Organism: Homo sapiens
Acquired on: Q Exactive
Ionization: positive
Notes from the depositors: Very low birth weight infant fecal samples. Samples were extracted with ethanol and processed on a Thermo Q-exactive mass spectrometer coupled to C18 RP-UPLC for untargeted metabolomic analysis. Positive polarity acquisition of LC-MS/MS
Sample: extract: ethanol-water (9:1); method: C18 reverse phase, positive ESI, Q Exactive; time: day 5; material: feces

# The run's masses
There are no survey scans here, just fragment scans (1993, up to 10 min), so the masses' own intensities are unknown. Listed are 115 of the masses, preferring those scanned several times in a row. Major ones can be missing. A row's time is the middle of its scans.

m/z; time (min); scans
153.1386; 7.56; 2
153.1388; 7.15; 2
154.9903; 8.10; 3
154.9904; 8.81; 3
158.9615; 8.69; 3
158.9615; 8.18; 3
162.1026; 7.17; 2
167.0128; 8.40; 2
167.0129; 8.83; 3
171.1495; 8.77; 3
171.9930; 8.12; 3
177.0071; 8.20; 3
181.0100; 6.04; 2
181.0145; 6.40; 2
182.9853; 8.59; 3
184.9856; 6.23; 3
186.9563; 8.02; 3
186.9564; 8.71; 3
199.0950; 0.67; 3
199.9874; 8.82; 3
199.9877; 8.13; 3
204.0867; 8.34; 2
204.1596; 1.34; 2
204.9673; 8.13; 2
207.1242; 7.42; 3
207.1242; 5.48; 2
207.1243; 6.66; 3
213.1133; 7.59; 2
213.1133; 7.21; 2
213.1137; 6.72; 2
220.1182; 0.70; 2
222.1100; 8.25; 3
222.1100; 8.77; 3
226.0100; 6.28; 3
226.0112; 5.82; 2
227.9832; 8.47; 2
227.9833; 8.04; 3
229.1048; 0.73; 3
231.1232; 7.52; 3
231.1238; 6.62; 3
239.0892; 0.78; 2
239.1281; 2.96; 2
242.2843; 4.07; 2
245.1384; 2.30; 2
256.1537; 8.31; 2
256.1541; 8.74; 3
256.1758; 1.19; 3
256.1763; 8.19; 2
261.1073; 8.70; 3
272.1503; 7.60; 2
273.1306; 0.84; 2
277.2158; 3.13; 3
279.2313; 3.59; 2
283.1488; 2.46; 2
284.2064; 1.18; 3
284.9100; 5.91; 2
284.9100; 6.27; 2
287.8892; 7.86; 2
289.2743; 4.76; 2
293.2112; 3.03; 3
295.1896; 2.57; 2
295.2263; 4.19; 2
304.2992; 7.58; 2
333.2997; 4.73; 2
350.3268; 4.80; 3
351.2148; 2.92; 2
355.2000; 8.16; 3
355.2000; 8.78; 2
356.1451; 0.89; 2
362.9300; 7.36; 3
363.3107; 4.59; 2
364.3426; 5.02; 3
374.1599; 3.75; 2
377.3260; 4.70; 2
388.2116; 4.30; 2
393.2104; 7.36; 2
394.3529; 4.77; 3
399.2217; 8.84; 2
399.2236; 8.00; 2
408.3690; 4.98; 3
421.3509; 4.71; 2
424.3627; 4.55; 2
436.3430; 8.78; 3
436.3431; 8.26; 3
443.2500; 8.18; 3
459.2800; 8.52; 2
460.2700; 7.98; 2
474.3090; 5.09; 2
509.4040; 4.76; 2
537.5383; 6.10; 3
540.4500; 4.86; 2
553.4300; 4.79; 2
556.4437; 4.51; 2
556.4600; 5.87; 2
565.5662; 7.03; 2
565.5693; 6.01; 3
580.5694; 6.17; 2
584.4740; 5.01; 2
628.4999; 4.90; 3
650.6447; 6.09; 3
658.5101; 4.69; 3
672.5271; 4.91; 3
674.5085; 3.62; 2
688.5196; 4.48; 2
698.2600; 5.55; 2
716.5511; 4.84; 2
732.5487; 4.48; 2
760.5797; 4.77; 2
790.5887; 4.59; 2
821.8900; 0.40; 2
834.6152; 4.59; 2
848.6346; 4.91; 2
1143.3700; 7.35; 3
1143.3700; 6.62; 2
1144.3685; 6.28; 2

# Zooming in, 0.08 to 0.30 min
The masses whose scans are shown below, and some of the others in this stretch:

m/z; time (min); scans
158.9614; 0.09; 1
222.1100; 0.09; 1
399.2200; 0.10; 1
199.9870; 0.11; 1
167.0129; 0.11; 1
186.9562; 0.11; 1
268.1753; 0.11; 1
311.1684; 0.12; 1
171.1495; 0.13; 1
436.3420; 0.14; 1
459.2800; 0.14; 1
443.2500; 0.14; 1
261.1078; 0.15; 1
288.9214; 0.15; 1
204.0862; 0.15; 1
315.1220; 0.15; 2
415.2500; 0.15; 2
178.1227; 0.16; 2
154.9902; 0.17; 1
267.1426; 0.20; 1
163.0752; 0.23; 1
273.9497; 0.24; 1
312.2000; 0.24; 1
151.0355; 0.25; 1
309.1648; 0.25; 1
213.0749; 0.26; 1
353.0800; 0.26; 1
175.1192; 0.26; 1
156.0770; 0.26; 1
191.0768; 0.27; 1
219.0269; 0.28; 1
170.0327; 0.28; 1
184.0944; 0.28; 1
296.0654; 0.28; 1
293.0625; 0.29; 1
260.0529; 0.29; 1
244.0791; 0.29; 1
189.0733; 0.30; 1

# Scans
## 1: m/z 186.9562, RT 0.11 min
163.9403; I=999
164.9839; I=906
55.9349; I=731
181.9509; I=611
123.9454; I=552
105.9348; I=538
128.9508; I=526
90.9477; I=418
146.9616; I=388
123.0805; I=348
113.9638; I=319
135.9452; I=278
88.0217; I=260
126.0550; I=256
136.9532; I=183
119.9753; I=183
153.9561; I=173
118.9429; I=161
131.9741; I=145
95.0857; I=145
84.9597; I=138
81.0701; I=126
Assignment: Reads as inorganic or metal-containing ion. Confidence 0.80.

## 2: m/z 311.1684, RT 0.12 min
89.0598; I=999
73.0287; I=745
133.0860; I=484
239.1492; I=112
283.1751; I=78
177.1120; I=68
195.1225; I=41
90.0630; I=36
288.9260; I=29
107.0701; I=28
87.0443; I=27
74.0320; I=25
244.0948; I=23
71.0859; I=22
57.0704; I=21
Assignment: Tentatively O=COCCOCCOCCOCCOCCOCCO or a related isomer (C13H26O8, [M+H]+). Confidence 0.52. Class: Carboxylic acids and derivatives.
Ranked candidates for C13H26O8 [M+H]+:
41% O=COCCOCCOCCOCCOCCOCCO
3% O=C(O)CCOCCOCCOCCOCCOCCO
56% other
Annotated peaks:
73.0287 C3H5O2+
89.0598 C4H9O2+
133.0860 C6H13O3+ (C7H14O5 lost)
177.1120 C8H17O4+ (C5H10O4 lost)
195.1225 C8H19O5+ (C5H8O3 lost)
239.1492 C10H23O6+ (C3H4O2 lost)
283.1751 C12H27O7+ (CO lost)

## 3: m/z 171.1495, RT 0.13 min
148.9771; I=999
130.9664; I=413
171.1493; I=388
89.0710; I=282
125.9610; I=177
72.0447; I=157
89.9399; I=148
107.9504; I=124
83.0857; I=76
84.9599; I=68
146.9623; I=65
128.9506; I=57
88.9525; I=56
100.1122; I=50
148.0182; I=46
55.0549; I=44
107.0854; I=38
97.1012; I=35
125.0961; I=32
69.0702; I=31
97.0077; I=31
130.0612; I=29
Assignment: Tentative composition C9H19N2O+. Some main peaks are unassigned, so the spectrum may be mixed.

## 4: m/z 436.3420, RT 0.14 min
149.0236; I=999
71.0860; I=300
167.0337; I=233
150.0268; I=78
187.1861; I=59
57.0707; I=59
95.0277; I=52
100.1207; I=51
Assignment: Ion C26H46NO4+, likely [M+NH4]+ of C26H42O4; structure open. Confidence 0.92. Class: Benzene and substituted derivatives.
Ranked candidates for C26H42O4 [M+NH4]+:
11% Dinonyl phthalate, CCCCCCCCCOC(=O)c1ccccc1C(=O)OCCCCCCCCC
5% Octyl decyl phthalate, CCCCCCCCCCOC(=O)c1ccccc1C(=O)OCCCCCCCC
4% 1-O-heptyl 2-O-undecyl benzene-1,2-dicarboxylate, CCCCCCCCCCCOC(=O)c1ccccc1C(=O)OCCCCCCC
3% bis(2-ethylheptyl) benzene-1,2-dicarboxylate, CCCCCC(CC)COC(=O)c1ccccc1C(=O)OCC(CC)CCCCC
77% other
Annotated peaks:
57.0707 C4H9+
71.0860 C5H11+
149.0236 C8H5O3+
167.0337 C8H7O4+

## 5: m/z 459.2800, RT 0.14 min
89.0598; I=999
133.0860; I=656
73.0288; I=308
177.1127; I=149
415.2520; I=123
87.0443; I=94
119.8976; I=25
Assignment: Likely decaethylene glycol, OCCOCCOCCOCCOCCOCCOCCOCCOCCOCCO (C20H42O11, [M+H]+). Confidence 0.78. Class: Organooxygen compounds.
Ranked candidates for C20H42O11 [M+H]+:
78% decaethylene glycol, OCCOCCOCCOCCOCCOCCOCCOCCOCCOCCO
22% other
Annotated peaks:
73.0288 C3H5O2+
87.0443 C4H7O2+
89.0598 C4H9O2+ (piece *CCOCCO)
133.0860 C6H13O3+ (piece *CCOCCOCCO)
177.1127 C8H17O4+ (piece *CCOCCOCCOCCO)
415.2520 C18H39O10+ (C2H4O lost)

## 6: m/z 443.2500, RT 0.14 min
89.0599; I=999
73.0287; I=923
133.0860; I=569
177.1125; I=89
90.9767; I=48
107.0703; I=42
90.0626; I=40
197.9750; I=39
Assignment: Ion C19H39O11+, likely [M+H]+ of C19H38O11; structure open. Confidence 0.76.
Ranked candidates for C19H38O11 [M+H]+:
17% O=COCCOCCOCCOCCOCCOCCOCCOCCOCCO (in silico)
5% O=C(O)CCOCCOCCOCCOCCOCCOCCOCCOCCO
78% other
Annotated peaks:
73.0287 C3H5O2+
89.0599 C4H9O2+
107.0703 C4H11O3+
133.0860 C6H13O3+
177.1125 C8H17O4+

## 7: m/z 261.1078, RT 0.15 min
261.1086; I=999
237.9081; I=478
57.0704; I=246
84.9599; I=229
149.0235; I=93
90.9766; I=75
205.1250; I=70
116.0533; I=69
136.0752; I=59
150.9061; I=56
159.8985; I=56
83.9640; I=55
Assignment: Tentative composition C13H18NaO4+. The call may need more than this one scan.

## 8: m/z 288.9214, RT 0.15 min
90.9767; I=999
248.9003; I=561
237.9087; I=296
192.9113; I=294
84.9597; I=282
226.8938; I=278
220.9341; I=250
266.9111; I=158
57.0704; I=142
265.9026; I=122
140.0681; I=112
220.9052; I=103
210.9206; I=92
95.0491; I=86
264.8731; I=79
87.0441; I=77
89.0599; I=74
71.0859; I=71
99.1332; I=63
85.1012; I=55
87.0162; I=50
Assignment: Reads as inorganic or metal-containing ion. Confidence 0.80.

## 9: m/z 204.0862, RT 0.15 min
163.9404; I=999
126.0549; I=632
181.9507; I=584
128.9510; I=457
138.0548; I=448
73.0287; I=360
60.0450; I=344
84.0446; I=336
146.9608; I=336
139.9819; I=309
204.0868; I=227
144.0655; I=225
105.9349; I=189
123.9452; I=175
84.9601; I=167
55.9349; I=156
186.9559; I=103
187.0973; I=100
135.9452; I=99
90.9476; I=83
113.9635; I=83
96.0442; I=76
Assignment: Composition C8H14NO5+; not identified further. A better scan would help confirm this. Some main peaks are unassigned, so the spectrum may be mixed.

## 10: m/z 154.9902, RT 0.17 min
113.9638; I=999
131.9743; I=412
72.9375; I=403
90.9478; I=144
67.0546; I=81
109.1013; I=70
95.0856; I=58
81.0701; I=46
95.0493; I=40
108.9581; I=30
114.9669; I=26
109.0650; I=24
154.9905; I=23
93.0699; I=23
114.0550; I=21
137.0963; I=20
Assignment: Reads as inorganic or metal-containing ion. Confidence 0.80.

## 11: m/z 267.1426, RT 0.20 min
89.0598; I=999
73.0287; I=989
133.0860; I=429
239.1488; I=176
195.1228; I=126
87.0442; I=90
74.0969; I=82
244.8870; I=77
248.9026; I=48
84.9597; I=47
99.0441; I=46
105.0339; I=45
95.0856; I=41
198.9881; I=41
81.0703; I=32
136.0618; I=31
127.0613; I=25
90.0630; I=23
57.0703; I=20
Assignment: Ion C11H23O7+, likely [M+H]+ of C11H22O7; structure open. A better scan would help confirm this. Confidence 0.78.
Ranked candidates for C11H22O7 [M+H]+:
16% O=COCCOCCOCCOCCOCCO (in silico)
84% other
Annotated peaks:
73.0287 C3H5O2+ (C8H18O5 lost)
87.0442 C4H7O2+ (C7H16O5 lost)
89.0598 C4H9O2+ (C7H14O5 lost)
95.0856 C7H11+
99.0441 C5H7O2+
105.0339 C7H5O+
133.0860 C6H13O3+ (C5H10O4 lost)
195.1228 C8H19O5+ (C3H4O2 lost)
239.1488 C10H23O6+ (CO lost)

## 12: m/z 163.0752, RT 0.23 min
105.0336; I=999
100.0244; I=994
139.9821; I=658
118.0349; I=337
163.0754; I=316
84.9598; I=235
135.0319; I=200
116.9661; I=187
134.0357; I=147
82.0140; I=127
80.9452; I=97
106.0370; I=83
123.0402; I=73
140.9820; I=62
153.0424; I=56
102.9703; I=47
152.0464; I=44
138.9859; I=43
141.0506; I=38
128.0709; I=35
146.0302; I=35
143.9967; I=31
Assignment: Tentative composition C10H11O2+. Possibly formed in the source. Some main peaks are unassigned, so the spectrum may be mixed.

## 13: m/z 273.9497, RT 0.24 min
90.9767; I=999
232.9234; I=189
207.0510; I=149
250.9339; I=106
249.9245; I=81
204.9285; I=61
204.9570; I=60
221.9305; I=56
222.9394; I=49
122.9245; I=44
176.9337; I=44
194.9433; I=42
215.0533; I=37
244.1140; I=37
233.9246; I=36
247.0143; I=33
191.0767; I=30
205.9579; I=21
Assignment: Reads as inorganic or metal-containing ion. Confidence 0.80.

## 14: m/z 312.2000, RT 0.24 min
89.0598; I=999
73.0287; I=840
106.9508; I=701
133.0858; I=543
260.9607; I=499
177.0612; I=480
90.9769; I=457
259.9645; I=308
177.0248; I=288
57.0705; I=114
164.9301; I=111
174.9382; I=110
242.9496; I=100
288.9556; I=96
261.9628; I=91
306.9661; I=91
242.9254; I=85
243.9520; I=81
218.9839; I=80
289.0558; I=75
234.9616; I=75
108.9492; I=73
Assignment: Tentative composition C13H30NO7+. A better scan would help confirm this. Some main peaks are unassigned, so the spectrum may be mixed.

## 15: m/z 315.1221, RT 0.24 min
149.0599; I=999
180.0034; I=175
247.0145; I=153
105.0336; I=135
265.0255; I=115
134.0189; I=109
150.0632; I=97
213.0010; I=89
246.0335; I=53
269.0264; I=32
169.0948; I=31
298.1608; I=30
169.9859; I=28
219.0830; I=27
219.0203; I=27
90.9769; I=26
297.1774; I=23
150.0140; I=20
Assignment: Likely Diethylene glycol dibenzoate, O=C(OCCOCCOC(=O)c1ccccc1)c1ccccc1 (C18H18O5, [M+H]+). A better scan would help confirm this. Confidence 0.72.
Ranked candidates for C18H18O5 [M+H]+:
72% Diethylene glycol dibenzoate, O=C(OCCOCCOC(=O)c1ccccc1)c1ccccc1
28% other
Annotated peaks:
105.0336 C7H5O+ benzoyl
149.0599 C9H9O2+ (piece *CCOC(=O)c1ccccc1)

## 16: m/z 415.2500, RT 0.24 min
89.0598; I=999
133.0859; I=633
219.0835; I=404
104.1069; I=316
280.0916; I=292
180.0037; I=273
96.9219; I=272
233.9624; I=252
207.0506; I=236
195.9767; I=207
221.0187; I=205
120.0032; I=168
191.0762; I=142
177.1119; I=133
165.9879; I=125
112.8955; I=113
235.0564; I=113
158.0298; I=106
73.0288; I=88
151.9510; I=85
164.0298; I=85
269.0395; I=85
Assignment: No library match. Formula: undetermined. Fragments with one fitting formula: 104.1069 C5H14NO+, 89.0598 C4H9O2+, 73.0288 C3H5O2+.

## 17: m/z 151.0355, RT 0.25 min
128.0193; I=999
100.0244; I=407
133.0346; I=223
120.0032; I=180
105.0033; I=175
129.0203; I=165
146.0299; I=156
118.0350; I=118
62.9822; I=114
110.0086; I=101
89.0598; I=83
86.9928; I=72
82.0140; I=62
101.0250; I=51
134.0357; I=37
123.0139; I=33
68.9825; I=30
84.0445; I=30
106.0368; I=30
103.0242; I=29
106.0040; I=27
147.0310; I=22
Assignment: Likely magnesium adduct ion: MgC5H7N2O2+. Confidence 0.79.

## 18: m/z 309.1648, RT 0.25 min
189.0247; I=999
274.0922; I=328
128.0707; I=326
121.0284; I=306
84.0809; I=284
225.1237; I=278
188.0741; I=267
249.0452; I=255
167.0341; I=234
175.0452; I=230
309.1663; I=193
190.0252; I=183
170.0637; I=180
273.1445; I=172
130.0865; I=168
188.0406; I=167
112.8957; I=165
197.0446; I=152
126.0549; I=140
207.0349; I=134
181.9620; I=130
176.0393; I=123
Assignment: Composition C12H25N2O7+; not identified further. A better scan would help confirm this. Some main peaks are unassigned, so the spectrum may be mixed.

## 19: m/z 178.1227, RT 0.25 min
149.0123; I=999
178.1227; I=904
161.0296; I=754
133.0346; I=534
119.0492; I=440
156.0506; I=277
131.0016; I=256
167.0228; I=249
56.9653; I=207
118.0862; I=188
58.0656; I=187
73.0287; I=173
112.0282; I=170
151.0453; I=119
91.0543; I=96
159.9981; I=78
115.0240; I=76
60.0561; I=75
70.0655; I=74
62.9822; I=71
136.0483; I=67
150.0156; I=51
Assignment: Tentative composition C11H16NO+. Some main peaks are unassigned, so the spectrum may be mixed.

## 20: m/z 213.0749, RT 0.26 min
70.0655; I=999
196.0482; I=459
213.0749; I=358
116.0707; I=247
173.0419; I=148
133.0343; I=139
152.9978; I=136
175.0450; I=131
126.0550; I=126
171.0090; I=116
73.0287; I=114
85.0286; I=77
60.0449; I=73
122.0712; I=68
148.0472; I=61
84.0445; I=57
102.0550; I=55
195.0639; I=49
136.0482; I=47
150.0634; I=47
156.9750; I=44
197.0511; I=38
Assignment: [M+K]+ of C6H14N4O2; best candidate, uncertain: Arginine, NC(N)=NCCCC(N)C(=O)O. This ion alone may not settle the call. Confidence 0.63.
Annotated peaks:
60.0449 C2H6NO+ (C4H8KN3O lost)
70.0655 C4H8N+ (C2H6KN3O2 lost)
73.0287 C3H5O2+ (C3H9KN4 lost)
84.0445 C4H6NO+ (C2H8KN3O lost)
85.0286 C4H5O2+ (C2H9KN4 lost)
102.0550 C4H8NO2+ (C2H6KN3 lost)
116.0707 C5H10NO2+ (CH4KN3 lost)
122.0712 C6H8N3+
195.0639 C6H12KN4O+ (H2O lost)
196.0482 C6H11KN3O2+ (NH3 lost)
213.0749 C6H14KN4O2+ (precursor)

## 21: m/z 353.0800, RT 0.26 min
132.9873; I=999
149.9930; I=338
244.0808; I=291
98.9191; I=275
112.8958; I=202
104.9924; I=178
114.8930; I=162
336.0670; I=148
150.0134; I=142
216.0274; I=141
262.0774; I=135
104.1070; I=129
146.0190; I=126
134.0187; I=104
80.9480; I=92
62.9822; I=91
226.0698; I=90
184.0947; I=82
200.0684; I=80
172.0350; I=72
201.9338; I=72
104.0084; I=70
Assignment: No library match. Formula: undetermined. Fragments with one fitting formula: 104.1070 C5H14NO+.

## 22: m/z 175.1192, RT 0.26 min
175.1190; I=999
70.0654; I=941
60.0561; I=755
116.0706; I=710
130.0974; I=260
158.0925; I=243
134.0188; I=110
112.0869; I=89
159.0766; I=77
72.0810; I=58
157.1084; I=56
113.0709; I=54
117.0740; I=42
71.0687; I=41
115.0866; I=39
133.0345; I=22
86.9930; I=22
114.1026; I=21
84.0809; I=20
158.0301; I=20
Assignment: Comes out with scan 20, and together they fit one molecule, C6H14N4O2, as [M+K]+ there and [M+H]+ here. Putatively Arginine (C6H14N4O2, [M+H]+): N=C(N)NCCCC(N)C(=O)O. Belongs to Carboxylic acids and derivatives.
Annotated peaks:
70.0654 C4H8N+ (C2H7N3O2 lost)
72.0810 C4H10N+ (C2H5N3O2 lost)
112.0869 C5H10N3+ (CH5NO2 lost)
113.0709 C5H9N2O+ (CH6N2O lost)
114.1026 C5H12N3+ (CH3NO2 lost)
115.0866 C5H11N2O+ (CH4N2O lost)
116.0706 C5H10NO2+ (piece *CCCC(N)C(=O)O)
130.0974 C5H12N3O+ (CH3NO lost)
157.1084 C6H13N4O+ (H2O lost)
158.0925 C6H12N3O2+ (NH3 lost)
175.1190 C6H15N4O2+ (precursor)

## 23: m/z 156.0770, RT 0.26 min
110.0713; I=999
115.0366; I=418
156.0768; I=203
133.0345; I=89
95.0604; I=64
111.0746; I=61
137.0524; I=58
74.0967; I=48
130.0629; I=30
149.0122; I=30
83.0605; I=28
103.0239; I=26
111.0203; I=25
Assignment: Likely histidine, NC(Cc1c[nH]cn1)C(=O)O (C6H9N3O2, [M+H]+). Confidence 0.85. Class: Carboxylic acids and derivatives. A better scan would help confirm this.
Ranked candidates for C6H9N3O2 [M+H]+:
85% histidine, NC(Cc1c[nH]cn1)C(=O)O
15% other
Annotated peaks:
95.0604 C5H7N2+ (CH3NO2 lost)
110.0713 C5H8N3+ histidine immonium
156.0768 C6H10N3O2+ (precursor)

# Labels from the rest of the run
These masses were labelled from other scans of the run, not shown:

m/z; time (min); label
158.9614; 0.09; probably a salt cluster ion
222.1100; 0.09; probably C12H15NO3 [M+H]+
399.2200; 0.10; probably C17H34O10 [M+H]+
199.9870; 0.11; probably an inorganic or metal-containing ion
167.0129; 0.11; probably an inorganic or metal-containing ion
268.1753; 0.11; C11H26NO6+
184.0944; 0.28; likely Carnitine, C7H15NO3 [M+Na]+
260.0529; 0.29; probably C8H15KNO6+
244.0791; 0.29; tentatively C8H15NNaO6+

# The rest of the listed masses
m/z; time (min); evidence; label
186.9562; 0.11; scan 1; probably an inorganic or metal-containing ion
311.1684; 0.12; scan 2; tentatively O=COCCOCCOCCOCCOCCOCCO or an isomer, C13H26O8 [M+H]+, usually a lab contaminant
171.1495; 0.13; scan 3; tentatively C9H19N2O+ (the spectrum may be mixed)
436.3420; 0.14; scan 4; probably C26H42O4 [M+NH4]+
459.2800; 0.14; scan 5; likely decaethylene glycol, C20H42O11 [M+H]+, usually a lab contaminant
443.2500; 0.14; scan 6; probably C19H38O11 [M+H]+
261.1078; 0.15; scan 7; tentatively C13H18NaO4+
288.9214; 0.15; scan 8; probably an inorganic or metal-containing ion
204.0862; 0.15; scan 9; probably C8H14NO5+ (the spectrum may be mixed)
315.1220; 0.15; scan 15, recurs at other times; likely Diethylene glycol dibenzoate, C18H18O5 [M+H]+, usually a lab contaminant (perhaps background, or a peak's tail)
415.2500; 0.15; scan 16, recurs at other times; unknown (perhaps background, or a peak's tail)
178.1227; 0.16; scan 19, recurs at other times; tentatively C11H16NO+ (the spectrum may be mixed) (perhaps background, or a peak's tail)
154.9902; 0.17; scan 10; probably an inorganic or metal-containing ion
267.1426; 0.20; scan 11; probably C11H22O7 [M+H]+
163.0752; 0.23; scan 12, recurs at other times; tentatively C10H11O2+ (the spectrum may be mixed) (perhaps background, or a peak's tail)
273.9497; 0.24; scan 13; probably an inorganic or metal-containing ion
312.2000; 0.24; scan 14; tentatively C13H30NO7+ (the spectrum may be mixed)
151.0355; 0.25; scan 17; probably a magnesium adduct ion
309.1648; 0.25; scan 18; probably C12H25N2O7+ (the spectrum may be mixed)
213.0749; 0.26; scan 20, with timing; probably [M+K]+ of the molecule that gives 175.1192 (putatively Arginine)
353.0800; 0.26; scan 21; unknown
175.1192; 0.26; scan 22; putatively Arginine, C6H14N4O2 [M+H]+
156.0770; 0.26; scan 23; likely histidine, C6H9N3O2 [M+H]+
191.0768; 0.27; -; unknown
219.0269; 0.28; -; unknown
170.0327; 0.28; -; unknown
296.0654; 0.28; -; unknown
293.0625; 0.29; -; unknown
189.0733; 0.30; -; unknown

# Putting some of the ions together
- At 0.26 min, 2 masses probably come from one molecule, putatively Arginine (C6H14N4O2): 175.1192 [M+H]+ and 213.0749 [M+K]+.